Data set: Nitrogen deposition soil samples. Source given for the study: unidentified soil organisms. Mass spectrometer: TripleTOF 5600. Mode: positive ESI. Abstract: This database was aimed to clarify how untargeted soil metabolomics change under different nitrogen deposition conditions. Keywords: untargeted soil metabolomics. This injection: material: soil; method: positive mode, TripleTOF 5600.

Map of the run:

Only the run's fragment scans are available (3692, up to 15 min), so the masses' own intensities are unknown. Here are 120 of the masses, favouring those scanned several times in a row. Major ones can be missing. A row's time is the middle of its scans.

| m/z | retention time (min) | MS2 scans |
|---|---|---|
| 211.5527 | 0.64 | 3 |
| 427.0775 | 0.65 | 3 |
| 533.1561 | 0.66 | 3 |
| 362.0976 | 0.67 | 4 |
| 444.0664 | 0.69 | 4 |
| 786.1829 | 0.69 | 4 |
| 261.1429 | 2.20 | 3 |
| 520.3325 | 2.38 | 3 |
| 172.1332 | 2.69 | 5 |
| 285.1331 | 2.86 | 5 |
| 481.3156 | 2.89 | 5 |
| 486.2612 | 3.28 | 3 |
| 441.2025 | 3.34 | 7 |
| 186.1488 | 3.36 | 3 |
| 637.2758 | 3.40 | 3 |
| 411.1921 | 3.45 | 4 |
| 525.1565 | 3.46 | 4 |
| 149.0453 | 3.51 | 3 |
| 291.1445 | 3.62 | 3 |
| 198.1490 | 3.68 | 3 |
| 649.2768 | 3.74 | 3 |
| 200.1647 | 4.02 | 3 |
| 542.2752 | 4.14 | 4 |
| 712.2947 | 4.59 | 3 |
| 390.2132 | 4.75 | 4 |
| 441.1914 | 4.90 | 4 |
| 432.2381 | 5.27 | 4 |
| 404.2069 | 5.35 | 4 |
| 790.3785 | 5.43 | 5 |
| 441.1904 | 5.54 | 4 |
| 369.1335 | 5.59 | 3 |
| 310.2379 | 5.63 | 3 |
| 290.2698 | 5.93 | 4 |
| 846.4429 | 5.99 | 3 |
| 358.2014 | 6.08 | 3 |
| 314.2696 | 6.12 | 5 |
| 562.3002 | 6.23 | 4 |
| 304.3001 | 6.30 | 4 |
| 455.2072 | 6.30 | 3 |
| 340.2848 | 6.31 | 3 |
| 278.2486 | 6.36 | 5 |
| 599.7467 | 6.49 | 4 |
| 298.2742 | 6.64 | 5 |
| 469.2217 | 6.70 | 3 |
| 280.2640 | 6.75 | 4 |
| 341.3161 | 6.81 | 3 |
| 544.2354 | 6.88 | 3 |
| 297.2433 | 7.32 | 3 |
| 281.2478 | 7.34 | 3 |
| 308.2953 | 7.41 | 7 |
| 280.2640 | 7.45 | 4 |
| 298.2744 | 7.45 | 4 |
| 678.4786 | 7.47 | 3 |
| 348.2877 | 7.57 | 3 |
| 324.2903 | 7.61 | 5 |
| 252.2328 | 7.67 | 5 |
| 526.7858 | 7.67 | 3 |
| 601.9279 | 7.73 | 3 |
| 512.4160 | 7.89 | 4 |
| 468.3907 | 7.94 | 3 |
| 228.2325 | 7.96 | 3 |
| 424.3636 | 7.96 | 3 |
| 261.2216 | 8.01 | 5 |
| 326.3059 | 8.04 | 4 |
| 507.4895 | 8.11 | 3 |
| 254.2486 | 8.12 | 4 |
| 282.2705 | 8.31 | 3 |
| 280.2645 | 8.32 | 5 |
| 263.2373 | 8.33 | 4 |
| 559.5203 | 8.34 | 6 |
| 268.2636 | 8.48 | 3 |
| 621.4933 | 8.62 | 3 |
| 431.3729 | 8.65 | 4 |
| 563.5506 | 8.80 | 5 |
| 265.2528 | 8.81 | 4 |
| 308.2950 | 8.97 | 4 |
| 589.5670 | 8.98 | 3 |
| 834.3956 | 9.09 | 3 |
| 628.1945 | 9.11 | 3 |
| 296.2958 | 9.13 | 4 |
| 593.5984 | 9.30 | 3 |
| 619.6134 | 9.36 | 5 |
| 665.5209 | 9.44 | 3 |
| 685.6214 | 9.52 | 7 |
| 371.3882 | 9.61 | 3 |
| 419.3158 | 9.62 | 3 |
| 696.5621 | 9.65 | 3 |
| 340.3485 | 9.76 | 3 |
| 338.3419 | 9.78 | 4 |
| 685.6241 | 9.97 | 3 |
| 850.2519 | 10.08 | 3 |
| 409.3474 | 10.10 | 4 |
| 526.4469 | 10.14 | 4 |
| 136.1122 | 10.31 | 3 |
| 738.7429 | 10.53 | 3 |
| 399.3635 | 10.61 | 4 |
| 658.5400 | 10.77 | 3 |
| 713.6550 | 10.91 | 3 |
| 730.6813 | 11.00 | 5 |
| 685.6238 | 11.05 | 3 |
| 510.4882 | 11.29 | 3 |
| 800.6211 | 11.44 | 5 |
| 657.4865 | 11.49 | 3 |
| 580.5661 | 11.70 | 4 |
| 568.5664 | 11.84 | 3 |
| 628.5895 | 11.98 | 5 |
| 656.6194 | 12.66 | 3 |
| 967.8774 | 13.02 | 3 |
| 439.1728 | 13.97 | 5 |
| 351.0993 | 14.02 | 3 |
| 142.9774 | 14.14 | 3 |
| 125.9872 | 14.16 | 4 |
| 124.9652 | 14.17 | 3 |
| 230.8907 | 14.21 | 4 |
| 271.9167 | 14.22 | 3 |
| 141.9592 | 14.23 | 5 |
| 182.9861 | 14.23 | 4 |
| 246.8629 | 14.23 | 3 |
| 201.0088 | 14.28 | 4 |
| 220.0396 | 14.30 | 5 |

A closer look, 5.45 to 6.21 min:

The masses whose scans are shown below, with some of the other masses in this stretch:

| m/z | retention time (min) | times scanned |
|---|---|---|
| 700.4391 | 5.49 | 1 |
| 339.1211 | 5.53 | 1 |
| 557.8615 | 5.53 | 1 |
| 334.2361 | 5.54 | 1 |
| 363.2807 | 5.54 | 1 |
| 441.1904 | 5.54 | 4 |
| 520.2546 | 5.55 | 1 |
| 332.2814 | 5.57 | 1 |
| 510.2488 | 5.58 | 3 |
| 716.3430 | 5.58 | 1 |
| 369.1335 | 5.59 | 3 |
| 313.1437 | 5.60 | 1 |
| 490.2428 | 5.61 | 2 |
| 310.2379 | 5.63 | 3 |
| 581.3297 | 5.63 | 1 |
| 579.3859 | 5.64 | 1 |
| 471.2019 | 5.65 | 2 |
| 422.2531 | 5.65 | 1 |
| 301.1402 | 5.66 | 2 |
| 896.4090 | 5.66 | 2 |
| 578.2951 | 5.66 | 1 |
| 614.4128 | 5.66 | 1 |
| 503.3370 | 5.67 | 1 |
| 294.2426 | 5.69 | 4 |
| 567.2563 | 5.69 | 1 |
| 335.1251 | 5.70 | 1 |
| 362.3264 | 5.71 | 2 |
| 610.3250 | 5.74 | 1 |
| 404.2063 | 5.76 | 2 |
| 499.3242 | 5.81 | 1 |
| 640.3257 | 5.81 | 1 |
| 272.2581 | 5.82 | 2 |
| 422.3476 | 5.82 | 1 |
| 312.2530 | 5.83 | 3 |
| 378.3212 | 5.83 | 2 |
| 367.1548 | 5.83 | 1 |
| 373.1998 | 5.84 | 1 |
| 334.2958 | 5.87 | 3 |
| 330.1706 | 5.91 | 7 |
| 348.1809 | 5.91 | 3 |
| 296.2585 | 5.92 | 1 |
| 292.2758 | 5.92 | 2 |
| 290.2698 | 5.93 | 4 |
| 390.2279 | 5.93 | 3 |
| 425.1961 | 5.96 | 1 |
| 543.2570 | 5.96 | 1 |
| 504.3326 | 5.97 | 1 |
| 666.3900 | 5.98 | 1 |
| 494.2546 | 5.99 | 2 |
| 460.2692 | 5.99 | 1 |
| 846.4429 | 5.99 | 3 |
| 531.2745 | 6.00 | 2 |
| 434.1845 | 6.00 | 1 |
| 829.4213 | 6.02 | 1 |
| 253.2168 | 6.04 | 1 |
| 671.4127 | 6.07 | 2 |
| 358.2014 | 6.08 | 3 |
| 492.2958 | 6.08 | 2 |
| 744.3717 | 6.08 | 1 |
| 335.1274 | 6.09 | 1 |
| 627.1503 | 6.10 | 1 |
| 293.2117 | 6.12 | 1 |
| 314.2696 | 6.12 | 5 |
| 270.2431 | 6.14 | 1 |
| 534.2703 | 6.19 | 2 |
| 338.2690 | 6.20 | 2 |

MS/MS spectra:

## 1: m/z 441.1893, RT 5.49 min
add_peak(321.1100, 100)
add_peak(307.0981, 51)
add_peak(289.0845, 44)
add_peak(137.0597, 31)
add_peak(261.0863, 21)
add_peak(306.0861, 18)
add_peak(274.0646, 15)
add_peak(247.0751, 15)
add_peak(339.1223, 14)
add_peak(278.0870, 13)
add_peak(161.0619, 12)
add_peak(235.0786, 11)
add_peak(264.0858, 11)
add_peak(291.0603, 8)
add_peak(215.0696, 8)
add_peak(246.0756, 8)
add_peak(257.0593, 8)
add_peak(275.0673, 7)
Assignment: [M+H]+ of C25H28O7; a weak lead is COc1cc(C2Oc3c(OC)cc(C=CC=O)cc3C2COC(=O)CC(C)C)ccc1O or something close to it. A better scan would help confirm this. (p = 0.51).
Chance of each structure for C25H28O7 [M+H]+:
  COc1cc(C2Oc3c(OC)cc(C=CC=O)cc3C2COC(=O)CC(C)C)ccc1O (35%)
  other (65%)
Annotated peaks:
  137.0597: C8H9O2+
  215.0696: C13H11O3+
  247.0751: C17H11O2+ (loss of C8H18O5)
  307.0981: C19H15O4+ (loss of C6H14O3)
  321.1100: C20H17O4+ (loss of C5H12O3)
  339.1223: C20H19O5+ (loss of C5H10O2)

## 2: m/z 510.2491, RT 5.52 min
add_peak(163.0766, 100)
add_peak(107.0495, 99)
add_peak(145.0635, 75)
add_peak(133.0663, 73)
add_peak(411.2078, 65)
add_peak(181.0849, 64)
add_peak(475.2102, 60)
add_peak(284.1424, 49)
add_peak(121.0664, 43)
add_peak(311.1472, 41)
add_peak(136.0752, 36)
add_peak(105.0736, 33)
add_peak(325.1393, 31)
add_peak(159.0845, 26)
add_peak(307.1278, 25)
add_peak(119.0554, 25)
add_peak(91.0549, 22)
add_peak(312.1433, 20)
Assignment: The ion is C29H36NO7+. (p = 0.96). Class: Benzene and substituted derivatives. A better scan would help confirm this.
Annotated peaks:
  91.0549: C7H7+
  107.0495: C7H7O+
  121.0664: C8H9O+
  133.0663: C9H9O+
  163.0766: C10H11O2+
  181.0849: C10H13O3+
  284.1424: C21H18N+
  311.1472: C16H23O6+ (loss of C13H13NO)
  312.1433: C15H22NO6+ (loss of C14H14O)
  475.2102: C29H31O6+ (loss of H2O + NH3)

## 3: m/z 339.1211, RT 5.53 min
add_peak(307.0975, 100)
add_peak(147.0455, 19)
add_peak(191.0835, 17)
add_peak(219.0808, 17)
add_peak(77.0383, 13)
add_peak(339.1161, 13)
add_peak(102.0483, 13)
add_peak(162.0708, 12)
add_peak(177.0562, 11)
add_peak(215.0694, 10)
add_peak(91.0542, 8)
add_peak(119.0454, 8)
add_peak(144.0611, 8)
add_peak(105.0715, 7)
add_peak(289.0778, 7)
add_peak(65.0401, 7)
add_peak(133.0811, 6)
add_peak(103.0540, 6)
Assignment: Ion formula probably C20H19O5+. A better scan would help confirm this. (p = 0.88).
Annotated peaks:
  65.0401: C5H5+
  77.0383: C6H5+
  91.0542: C7H7+
  103.0540: C8H7+
  105.0715: C8H9+
  147.0455: C9H7O2+ (loss of C11H12O3)
  177.0562: C10H9O3+ (loss of C10H10O2)
  215.0694: C13H11O3+ (loss of C7H8O2)
  219.0808: C16H11O+ (loss of C4H8O4)
  307.0975: C19H15O4+ (loss of CH4O)

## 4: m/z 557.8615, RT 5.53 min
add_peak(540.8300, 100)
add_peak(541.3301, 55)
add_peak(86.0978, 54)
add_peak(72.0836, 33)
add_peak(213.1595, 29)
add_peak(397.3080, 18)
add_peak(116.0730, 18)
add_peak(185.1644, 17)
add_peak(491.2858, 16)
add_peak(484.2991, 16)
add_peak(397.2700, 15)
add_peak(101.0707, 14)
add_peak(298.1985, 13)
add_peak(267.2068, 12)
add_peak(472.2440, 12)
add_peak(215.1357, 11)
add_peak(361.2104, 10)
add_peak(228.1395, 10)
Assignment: Small ions: 101.0707 C4H9N2O+, 86.0978 C5H12N+. Often a marker: 86.0978 (leucine or isoleucine immonium); isomers are possible.

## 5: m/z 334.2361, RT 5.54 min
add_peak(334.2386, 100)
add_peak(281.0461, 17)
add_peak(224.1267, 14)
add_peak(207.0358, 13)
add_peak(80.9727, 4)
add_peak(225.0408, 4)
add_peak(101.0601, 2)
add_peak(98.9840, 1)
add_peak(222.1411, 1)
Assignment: The ion is C18H33NNaO3+. This ion alone may not settle the call.

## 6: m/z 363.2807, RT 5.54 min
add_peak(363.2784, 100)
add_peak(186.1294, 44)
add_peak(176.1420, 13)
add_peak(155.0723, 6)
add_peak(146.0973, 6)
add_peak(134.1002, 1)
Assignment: [M+H]+ of C25H34N2; a weak lead is Bis(2,6-diisopropylphenyl)carbodiimide, CC(C)c1cccc(C(C)C)c1N=C=Nc1c(C(C)C)cccc1C(C)C or something close to it. (p = 0.53).
Chance of each structure for C25H34N2 [M+H]+:
  Bis(2,6-diisopropylphenyl)carbodiimide, CC(C)c1cccc(C(C)C)c1N=C=Nc1c(C(C)C)cccc1C(C)C (48%)
  other (52%)
Annotated peaks:
  146.0973: C10H12N+
  186.1294: C13H16N+ (loss of C12H19N)
  363.2784: C25H35N2+ precursor

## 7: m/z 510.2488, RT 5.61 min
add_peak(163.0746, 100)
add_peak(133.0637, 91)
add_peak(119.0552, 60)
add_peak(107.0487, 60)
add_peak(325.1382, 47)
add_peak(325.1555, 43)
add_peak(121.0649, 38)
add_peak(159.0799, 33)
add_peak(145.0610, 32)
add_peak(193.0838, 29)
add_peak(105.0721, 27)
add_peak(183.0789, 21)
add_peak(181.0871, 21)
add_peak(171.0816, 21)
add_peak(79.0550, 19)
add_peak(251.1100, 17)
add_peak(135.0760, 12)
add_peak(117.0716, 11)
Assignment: The ion is C29H36NO7+. (p = 0.96). Class: Benzene and substituted derivatives. A better scan would help confirm this.
Annotated peaks:
  79.0550: C6H7+
  107.0487: C7H7O+
  117.0716: C9H9+
  121.0649: C8H9O+
  133.0637: C9H9O+
  159.0799: C11H11O+
  163.0746: C10H11O2+
  171.0816: C12H11O+
  181.0871: C10H13O3+

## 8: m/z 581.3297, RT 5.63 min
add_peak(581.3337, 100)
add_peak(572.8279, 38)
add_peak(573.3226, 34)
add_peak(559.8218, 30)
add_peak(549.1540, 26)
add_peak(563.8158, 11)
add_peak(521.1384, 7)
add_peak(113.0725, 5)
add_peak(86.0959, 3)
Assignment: Small ions: 113.0725 C5H9N2O+, 86.0959 C5H12N+.

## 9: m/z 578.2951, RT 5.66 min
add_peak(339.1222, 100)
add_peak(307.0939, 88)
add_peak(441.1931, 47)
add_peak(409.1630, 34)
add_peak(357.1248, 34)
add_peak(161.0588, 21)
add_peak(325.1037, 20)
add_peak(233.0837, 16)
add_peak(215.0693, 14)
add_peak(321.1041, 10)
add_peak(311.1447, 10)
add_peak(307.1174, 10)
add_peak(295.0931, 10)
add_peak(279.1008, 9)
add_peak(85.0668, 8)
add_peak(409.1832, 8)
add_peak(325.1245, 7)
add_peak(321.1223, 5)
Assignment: Ion formula probably C30H44NO10+.

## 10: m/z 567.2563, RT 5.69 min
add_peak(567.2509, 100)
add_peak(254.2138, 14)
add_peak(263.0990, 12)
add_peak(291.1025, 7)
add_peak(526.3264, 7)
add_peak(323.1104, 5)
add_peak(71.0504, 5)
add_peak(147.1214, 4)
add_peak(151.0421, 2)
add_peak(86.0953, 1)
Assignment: Small ions: 86.0953 C5H12N+, 71.0504 C4H7O+.

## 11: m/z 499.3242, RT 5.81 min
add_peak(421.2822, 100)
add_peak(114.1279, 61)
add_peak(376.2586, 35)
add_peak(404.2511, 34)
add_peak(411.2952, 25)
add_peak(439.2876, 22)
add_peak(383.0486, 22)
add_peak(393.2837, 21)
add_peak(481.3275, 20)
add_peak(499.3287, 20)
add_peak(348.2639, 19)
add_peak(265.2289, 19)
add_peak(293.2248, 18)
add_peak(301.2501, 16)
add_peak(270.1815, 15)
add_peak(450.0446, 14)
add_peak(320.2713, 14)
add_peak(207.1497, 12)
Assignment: Small ions: 114.1279 C7H16N+.

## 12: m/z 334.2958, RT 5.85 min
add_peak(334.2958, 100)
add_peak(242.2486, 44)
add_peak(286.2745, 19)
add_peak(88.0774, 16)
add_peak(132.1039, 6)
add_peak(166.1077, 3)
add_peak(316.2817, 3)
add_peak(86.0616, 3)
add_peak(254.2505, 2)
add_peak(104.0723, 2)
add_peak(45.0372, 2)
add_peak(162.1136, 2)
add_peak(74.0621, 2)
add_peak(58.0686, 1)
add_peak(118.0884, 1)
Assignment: Ion C18H40NO4+, likely [M+H]+ of C18H39NO4; structure open. (p = 0.93).
Chance of each structure for C18H39NO4 [M+H]+:
  CCCCCCCCCCCC[N+]([O-])(CCO)CCOCCO (in silico) (12%)
  3-[2,3-dihydroxypropyl(dodecyl)amino]propane-1,2-diol, CCCCCCCCCCCCN(CC(O)CO)CC(O)CO (11%)
  other (77%)
Annotated peaks:
  86.0616: C4H8NO+
  88.0774: C4H10NO+
  104.0723: C4H10NO2+
  132.1039: C6H14NO2+
  166.1077: C6H16NO4+ (loss of C12H24)
  242.2486: C15H32NO+ (loss of C3H8O3)
  254.2505: C16H32NO+
  286.2745: C17H36NO2+ (loss of CH4O2)
  334.2958: C18H40NO4+ precursor

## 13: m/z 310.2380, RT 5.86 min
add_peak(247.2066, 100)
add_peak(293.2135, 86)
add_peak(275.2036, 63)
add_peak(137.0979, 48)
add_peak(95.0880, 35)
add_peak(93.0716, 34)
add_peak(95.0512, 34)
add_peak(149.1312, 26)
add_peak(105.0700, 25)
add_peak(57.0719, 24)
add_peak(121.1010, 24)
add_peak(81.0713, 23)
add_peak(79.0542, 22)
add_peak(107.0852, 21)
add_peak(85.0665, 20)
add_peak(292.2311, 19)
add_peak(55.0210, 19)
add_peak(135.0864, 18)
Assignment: The ion is C18H32NO3+. (p = 0.99).
Annotated peaks:
  79.0542: C6H7+
  81.0713: C6H9+
  85.0665: C5H9O+
  93.0716: C7H9+
  105.0700: C8H9+
  107.0852: C8H11+
  121.1010: C9H13+ (loss of C9H19NO3)
  137.0979: C9H13O+ (loss of C9H19NO2)
  247.2066: C17H27O+ (loss of CH5NO2)
  275.2036: C18H27O2+ (loss of H2O + NH3)
  293.2135: C18H29O3+ (loss of NH3)

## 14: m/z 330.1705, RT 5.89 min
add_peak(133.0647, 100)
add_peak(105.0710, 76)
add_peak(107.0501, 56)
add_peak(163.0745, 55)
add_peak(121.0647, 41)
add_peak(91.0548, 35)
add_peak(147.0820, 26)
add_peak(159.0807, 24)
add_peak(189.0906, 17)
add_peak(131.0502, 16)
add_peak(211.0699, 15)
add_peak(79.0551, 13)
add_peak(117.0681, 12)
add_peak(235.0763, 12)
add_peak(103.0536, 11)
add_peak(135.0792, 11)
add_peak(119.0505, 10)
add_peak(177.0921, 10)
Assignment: Level 3: C19H20O4 | [M+NH4]+ | 2,2`-{Methylenebis[(4,1-phenylene)oxymethylene]}bis(oxirane) or isomer | c1cc(OCC2CO2)ccc1Cc1ccc(OCC2CO2)cc1.
Annotated peaks:
  79.0551: C6H7+
  91.0548: C7H7+
  103.0536: C8H7+
  107.0501: C7H7O+
  121.0647: C8H9O+
  133.0647: C9H9O+ (loss of C10H15NO3)
  147.0820: C10H11O+ (loss of C9H13NO3)
  159.0807: C11H11O+ (loss of C8H13NO3)
  163.0745: C10H11O2+ (loss of C9H13NO2)
  189.0906: C12H13O2+ (loss of C7H11NO2)
  235.0763: C16H11O2+

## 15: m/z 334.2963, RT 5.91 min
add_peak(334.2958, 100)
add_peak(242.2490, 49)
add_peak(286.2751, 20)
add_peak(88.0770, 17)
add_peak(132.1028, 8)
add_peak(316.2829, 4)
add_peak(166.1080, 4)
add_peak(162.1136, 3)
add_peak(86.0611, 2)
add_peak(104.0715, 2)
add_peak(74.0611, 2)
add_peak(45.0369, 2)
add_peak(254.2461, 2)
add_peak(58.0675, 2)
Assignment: Ion C18H40NO4+, likely [M+H]+ of C18H39NO4; structure open. (p = 0.94). Class: Organonitrogen compounds.
Chance of each structure for C18H39NO4 [M+H]+:
  CCCCCCCCCCCC[N+]([O-])(CCO)CCOCCO (in silico) (12%)
  3-[2,3-dihydroxypropyl(dodecyl)amino]propane-1,2-diol, CCCCCCCCCCCCN(CC(O)CO)CC(O)CO (11%)
  other (77%)
Annotated peaks:
  74.0611: C3H8NO+
  86.0611: C4H8NO+
  88.0770: C4H10NO+
  104.0715: C4H10NO2+
  132.1028: C6H14NO2+
  162.1136: C7H16NO3+ (loss of C11H24O)
  166.1080: C6H16NO4+ (loss of C12H24)
  242.2490: C15H32NO+ (loss of C3H8O3)
  286.2751: C17H36NO2+ (loss of CH4O2)
  316.2829: C18H38NO3+ (loss of H2O)
  334.2958: C18H40NO4+ precursor

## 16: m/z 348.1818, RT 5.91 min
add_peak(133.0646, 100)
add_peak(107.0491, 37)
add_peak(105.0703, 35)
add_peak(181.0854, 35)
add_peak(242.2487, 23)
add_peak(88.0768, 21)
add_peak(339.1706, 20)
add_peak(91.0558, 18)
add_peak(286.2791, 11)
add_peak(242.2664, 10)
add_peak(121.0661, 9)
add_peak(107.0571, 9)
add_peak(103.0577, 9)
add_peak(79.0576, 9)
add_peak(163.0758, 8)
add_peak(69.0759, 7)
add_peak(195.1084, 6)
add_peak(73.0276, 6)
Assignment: The ion is C19H26NO5+. (p = 1.00).
Annotated peaks:
  73.0276: C3H5O2+
  91.0558: C7H7+
  105.0703: C8H9+
  107.0491: C7H7O+
  121.0661: C8H9O+
  133.0646: C9H9O+
  163.0758: C10H11O2+ (loss of C9H15NO3)
  181.0854: C10H13O3+ (loss of C9H13NO2)

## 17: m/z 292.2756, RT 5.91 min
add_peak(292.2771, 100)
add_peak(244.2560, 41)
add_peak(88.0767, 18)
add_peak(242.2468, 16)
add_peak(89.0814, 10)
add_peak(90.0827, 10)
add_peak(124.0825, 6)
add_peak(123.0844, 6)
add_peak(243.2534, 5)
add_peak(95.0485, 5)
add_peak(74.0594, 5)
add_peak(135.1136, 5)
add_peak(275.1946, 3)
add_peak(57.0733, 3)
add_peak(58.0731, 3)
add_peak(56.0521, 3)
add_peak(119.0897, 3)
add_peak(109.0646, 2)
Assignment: Ion formula probably C16H36NO3+. The selected precursor is its M+2 isotope peak.

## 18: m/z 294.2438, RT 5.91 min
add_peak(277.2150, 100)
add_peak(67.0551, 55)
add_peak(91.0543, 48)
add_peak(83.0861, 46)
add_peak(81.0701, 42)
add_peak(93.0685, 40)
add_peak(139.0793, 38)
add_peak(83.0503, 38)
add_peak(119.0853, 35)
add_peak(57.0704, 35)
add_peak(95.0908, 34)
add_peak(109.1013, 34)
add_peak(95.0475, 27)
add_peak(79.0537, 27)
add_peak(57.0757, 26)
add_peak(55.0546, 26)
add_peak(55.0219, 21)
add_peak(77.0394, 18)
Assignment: The ion is C18H32NO2+. (p = 0.97).
Annotated peaks:
  55.0546: C4H7+
  57.0704: C4H9+
  67.0551: C5H7+
  77.0394: C6H5+
  79.0537: C6H7+
  81.0701: C6H9+
  83.0503: C5H7O+
  83.0861: C6H11+
  91.0543: C7H7+
  109.1013: C8H13+ (loss of C10H19NO2)
  119.0853: C9H11+ (loss of C9H21NO2)
  277.2150: C18H29O2+ (loss of NH3)

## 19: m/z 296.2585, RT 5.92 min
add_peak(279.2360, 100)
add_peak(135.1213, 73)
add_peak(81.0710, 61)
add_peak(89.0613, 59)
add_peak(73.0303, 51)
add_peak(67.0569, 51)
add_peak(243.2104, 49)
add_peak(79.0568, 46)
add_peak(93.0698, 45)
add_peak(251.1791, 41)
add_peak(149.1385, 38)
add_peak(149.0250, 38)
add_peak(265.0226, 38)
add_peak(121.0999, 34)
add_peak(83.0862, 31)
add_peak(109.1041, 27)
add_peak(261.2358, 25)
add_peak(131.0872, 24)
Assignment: Ion formula probably C18H34NO2+. Much of the strong signal is not assigned to this ion.

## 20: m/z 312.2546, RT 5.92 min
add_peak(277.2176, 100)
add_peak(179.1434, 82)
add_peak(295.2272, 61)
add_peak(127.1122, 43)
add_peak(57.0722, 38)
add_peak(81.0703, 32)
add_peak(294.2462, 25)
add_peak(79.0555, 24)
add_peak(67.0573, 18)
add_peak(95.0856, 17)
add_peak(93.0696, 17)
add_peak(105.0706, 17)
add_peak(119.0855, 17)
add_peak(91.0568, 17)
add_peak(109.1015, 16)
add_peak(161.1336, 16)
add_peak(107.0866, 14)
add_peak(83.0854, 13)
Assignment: The ion is C18H34NO3+. (p = 1.00).
Annotated peaks:
  79.0555: C6H7+
  81.0703: C6H9+
  83.0854: C6H11+
  93.0696: C7H9+
  95.0856: C7H11+
  105.0706: C8H9+
  107.0866: C8H11+
  109.1015: C8H13+
  119.0855: C9H11+
  127.1122: C8H15O+ (loss of C10H19NO2)
  161.1336: C12H17+
  179.1434: C12H19O+ (loss of C6H15NO2)
  277.2176: C18H29O2+ (loss of H2O + NH3)
  294.2462: C18H32NO2+ (loss of H2O)
  295.2272: C18H31O3+ (loss of NH3)

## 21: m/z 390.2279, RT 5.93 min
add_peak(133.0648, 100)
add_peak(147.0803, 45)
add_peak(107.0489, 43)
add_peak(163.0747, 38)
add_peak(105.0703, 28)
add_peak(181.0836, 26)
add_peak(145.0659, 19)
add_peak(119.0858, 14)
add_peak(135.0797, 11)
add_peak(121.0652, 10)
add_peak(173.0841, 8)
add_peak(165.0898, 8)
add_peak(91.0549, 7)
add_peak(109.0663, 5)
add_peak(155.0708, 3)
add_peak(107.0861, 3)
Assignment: The ion is C22H32NO5+. (p = 0.99).
Annotated peaks:
  91.0549: C7H7+
  105.0703: C8H9+
  107.0489: C7H7O+
  109.0663: C7H9O+
  119.0858: C9H11+
  121.0652: C8H9O+
  133.0648: C9H9O+
  135.0797: C9H11O+
  145.0659: C10H9O+
  147.0803: C10H11O+
  163.0747: C10H11O2+

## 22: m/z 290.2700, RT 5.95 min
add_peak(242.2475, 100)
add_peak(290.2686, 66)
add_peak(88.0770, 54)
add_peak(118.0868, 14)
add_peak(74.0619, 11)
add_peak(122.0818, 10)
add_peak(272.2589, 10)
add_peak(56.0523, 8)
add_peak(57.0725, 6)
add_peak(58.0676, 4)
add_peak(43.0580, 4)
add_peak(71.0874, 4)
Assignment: Ion formula probably C16H36NO3+. (p = 0.50).
Chance of each structure for C16H36NO3 [M]+:
  dodecyl-hydroxy-bis(2-hydroxyethyl)azanium, CCCCCCCCCCCC[N+](O)(CCO)CCO (43%)
  other (57%)
Annotated peaks:
  88.0770: C4H10NO+
  118.0868: C5H12NO2+ (loss of C11H24O)
  122.0818: C4H12NO3+ (loss of C12H24)
  242.2475: C15H32NO+ (loss of CH4O2)
  272.2589: C16H34NO2+ (loss of H2O)
  290.2686: C16H36NO3+ precursor

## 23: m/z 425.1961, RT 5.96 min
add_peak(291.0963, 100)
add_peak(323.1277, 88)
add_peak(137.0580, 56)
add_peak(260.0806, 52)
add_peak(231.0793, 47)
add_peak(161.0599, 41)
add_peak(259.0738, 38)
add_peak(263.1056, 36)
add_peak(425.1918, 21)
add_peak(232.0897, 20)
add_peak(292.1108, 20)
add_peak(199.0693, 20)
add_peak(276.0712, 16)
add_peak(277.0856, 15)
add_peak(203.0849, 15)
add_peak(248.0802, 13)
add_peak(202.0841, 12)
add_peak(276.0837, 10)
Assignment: Ion C25H29O6+, likely [M+H]+ of C25H28O6; structure open.

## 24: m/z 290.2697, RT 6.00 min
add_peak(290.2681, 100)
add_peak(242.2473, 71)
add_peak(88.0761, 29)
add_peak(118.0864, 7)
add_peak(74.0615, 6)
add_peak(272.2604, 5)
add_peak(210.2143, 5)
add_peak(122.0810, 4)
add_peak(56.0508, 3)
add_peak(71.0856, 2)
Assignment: Ion formula probably C16H36NO3+. (p = 0.50).
Chance of each structure for C16H36NO3 [M]+:
  dodecyl-hydroxy-bis(2-hydroxyethyl)azanium, CCCCCCCCCCCC[N+](O)(CCO)CCO (43%)
  other (57%)
Annotated peaks:
  56.0508: C3H6N+
  74.0615: C3H8NO+
  88.0761: C4H10NO+
  118.0864: C5H12NO2+ (loss of C11H24O)
  122.0810: C4H12NO3+ (loss of C12H24)
  242.2473: C15H32NO+ (loss of CH4O2)
  272.2604: C16H34NO2+ (loss of H2O)
  290.2681: C16H36NO3+ precursor

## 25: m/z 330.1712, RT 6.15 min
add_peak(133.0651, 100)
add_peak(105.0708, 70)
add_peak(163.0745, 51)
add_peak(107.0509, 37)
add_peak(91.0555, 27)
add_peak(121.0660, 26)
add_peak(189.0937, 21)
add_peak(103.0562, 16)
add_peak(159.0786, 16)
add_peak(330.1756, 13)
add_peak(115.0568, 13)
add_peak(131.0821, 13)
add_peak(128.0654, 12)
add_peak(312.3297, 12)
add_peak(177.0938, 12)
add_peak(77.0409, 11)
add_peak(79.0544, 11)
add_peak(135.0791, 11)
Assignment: [M+NH4]+ of C19H20O4; a weak lead is c1cc(OCC2CO2)ccc1Cc1ccc(OCC2CO2)cc1 or something close to it. (p = 0.56). Class: Benzene and substituted derivatives.
Chance of each structure for C19H20O4 [M+NH4]+:
  c1cc(OCC2CO2)ccc1Cc1ccc(OCC2CO2)cc1 (30%)
  c1ccc(OCC2CO2)c(Cc2ccccc2OCC2CO2)c1 (12%)
  c1ccc(OCC2CO2)c(Cc2ccc(OCC3CO3)cc2)c1 (7%)
  other (51%)
Annotated peaks:
  79.0544: C6H7+
  91.0555: C7H7+
  105.0708: C8H9+
  107.0509: C7H7O+
  121.0660: C8H9O+
  133.0651: C9H9O+ (loss of C10H15NO3)
  163.0745: C10H11O2+ (loss of C9H13NO2)

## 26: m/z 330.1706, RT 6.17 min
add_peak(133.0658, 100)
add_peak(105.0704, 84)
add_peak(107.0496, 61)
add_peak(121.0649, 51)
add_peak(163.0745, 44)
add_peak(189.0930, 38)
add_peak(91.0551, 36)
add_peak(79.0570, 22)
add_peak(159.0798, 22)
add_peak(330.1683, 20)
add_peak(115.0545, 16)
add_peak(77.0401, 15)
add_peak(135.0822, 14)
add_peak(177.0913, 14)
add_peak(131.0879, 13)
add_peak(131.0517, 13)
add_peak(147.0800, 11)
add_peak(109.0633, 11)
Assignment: [M+NH4]+ of C19H20O4; a weak lead is c1cc(OCC2CO2)ccc1Cc1ccc(OCC2CO2)cc1 or something close to it. (p = 0.55). Class: Benzene and substituted derivatives.
Chance of each structure for C19H20O4 [M+NH4]+:
  c1cc(OCC2CO2)ccc1Cc1ccc(OCC2CO2)cc1 (30%)
  c1ccc(OCC2CO2)c(Cc2ccccc2OCC2CO2)c1 (12%)
  c1ccc(OCC2CO2)c(Cc2ccc(OCC3CO3)cc2)c1 (7%)
  other (51%)
Annotated peaks:
  77.0401: C6H5+
  91.0551: C7H7+
  105.0704: C8H9+
  107.0496: C7H7O+
  115.0545: C9H7+
  121.0649: C8H9O+
  133.0658: C9H9O+ (loss of C10H15NO3)
  135.0822: C9H11O+ (loss of C10H13NO3)
  147.0800: C10H11O+ (loss of C9H13NO3)
  159.0798: C11H11O+ (loss of C8H13NO3)
  163.0745: C10H11O2+ (loss of C9H13NO2)
  177.0913: C11H13O2+ (loss of C8H11NO2)
  189.0930: C12H13O2+ (loss of C7H11NO2)
  330.1683: C19H24NO4+ precursor

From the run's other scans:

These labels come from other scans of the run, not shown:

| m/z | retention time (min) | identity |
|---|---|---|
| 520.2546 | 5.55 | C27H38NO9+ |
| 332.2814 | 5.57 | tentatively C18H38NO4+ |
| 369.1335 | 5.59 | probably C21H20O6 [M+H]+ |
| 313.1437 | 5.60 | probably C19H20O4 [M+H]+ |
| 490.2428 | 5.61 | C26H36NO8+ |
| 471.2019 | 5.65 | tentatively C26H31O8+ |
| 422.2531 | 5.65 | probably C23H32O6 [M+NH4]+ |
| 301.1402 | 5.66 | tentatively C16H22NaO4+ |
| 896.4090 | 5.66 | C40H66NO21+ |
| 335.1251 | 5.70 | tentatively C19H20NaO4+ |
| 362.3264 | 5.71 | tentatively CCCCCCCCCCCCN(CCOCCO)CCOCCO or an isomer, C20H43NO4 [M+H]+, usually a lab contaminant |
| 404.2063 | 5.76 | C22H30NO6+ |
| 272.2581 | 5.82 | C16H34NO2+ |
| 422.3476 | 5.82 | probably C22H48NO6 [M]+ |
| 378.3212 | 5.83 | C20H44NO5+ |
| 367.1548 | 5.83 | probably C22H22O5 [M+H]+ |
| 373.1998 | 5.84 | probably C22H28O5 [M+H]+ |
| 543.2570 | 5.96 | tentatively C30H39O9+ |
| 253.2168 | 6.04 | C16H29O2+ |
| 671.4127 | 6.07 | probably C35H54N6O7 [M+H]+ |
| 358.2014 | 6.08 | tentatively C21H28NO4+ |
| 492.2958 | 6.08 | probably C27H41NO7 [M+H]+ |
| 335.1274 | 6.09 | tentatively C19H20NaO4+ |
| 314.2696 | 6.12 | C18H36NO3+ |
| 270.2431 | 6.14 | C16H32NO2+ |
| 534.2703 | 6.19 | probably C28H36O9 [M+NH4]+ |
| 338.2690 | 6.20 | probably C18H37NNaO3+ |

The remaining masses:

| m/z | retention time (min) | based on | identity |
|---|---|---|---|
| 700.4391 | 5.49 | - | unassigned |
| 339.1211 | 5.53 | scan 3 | tentatively C20H19O5+ |
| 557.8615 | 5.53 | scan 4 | unassigned |
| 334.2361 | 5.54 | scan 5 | probably C18H33NNaO3+ |
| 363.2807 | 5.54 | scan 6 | tentatively Bis(2,6-diisopropylphenyl)carbodiimide or an isomer, C25H34N2 [M+H]+, usually a lab contaminant |
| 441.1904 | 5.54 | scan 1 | tentatively COc1cc(C2Oc3c(OC)cc(C=CC=O)cc3C2COC(=O)CC(C)C)ccc1O or an isomer, C25H28O7 [M+H]+ |
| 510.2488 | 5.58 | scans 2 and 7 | probably C29H36NO7+ |
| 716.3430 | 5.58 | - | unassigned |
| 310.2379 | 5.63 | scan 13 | C18H32NO3+ |
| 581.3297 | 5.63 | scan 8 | unassigned |
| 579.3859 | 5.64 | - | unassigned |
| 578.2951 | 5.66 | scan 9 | tentatively C30H44NO10+ |
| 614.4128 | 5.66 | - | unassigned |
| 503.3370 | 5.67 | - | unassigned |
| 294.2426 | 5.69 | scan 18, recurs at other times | C18H32NO2+ (perhaps background, or a peak's tail) |
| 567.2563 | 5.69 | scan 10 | unassigned |
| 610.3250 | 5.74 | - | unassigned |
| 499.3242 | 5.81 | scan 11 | unassigned |
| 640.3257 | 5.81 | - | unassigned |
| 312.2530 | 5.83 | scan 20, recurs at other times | C18H34NO3+ (perhaps background, or a peak's tail) |
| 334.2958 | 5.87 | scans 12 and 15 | probably C18H39NO4 [M+H]+ |
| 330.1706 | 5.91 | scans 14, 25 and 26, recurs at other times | tentatively 2,2`-{Methylenebis[(4,1-phenylene)oxymethylene]}bis(oxirane) or an isomer, C19H20O4 [M+NH4]+, usually a lab contaminant (perhaps background, or a peak's tail) |
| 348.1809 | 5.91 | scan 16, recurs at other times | C19H26NO5+ (perhaps background, or a peak's tail) |
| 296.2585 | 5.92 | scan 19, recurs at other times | tentatively C18H34NO2+ (the spectrum may be mixed) (perhaps background, or a peak's tail) |
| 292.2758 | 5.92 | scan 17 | perhaps an isotope peak of C16H36NO3+ |
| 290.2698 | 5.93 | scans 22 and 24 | tentatively C16H36NO3+ |
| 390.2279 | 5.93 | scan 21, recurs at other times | C22H32NO5+ (perhaps background, or a peak's tail) |
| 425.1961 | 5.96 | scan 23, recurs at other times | probably C25H28O6 [M+H]+ (perhaps background, or a peak's tail) |
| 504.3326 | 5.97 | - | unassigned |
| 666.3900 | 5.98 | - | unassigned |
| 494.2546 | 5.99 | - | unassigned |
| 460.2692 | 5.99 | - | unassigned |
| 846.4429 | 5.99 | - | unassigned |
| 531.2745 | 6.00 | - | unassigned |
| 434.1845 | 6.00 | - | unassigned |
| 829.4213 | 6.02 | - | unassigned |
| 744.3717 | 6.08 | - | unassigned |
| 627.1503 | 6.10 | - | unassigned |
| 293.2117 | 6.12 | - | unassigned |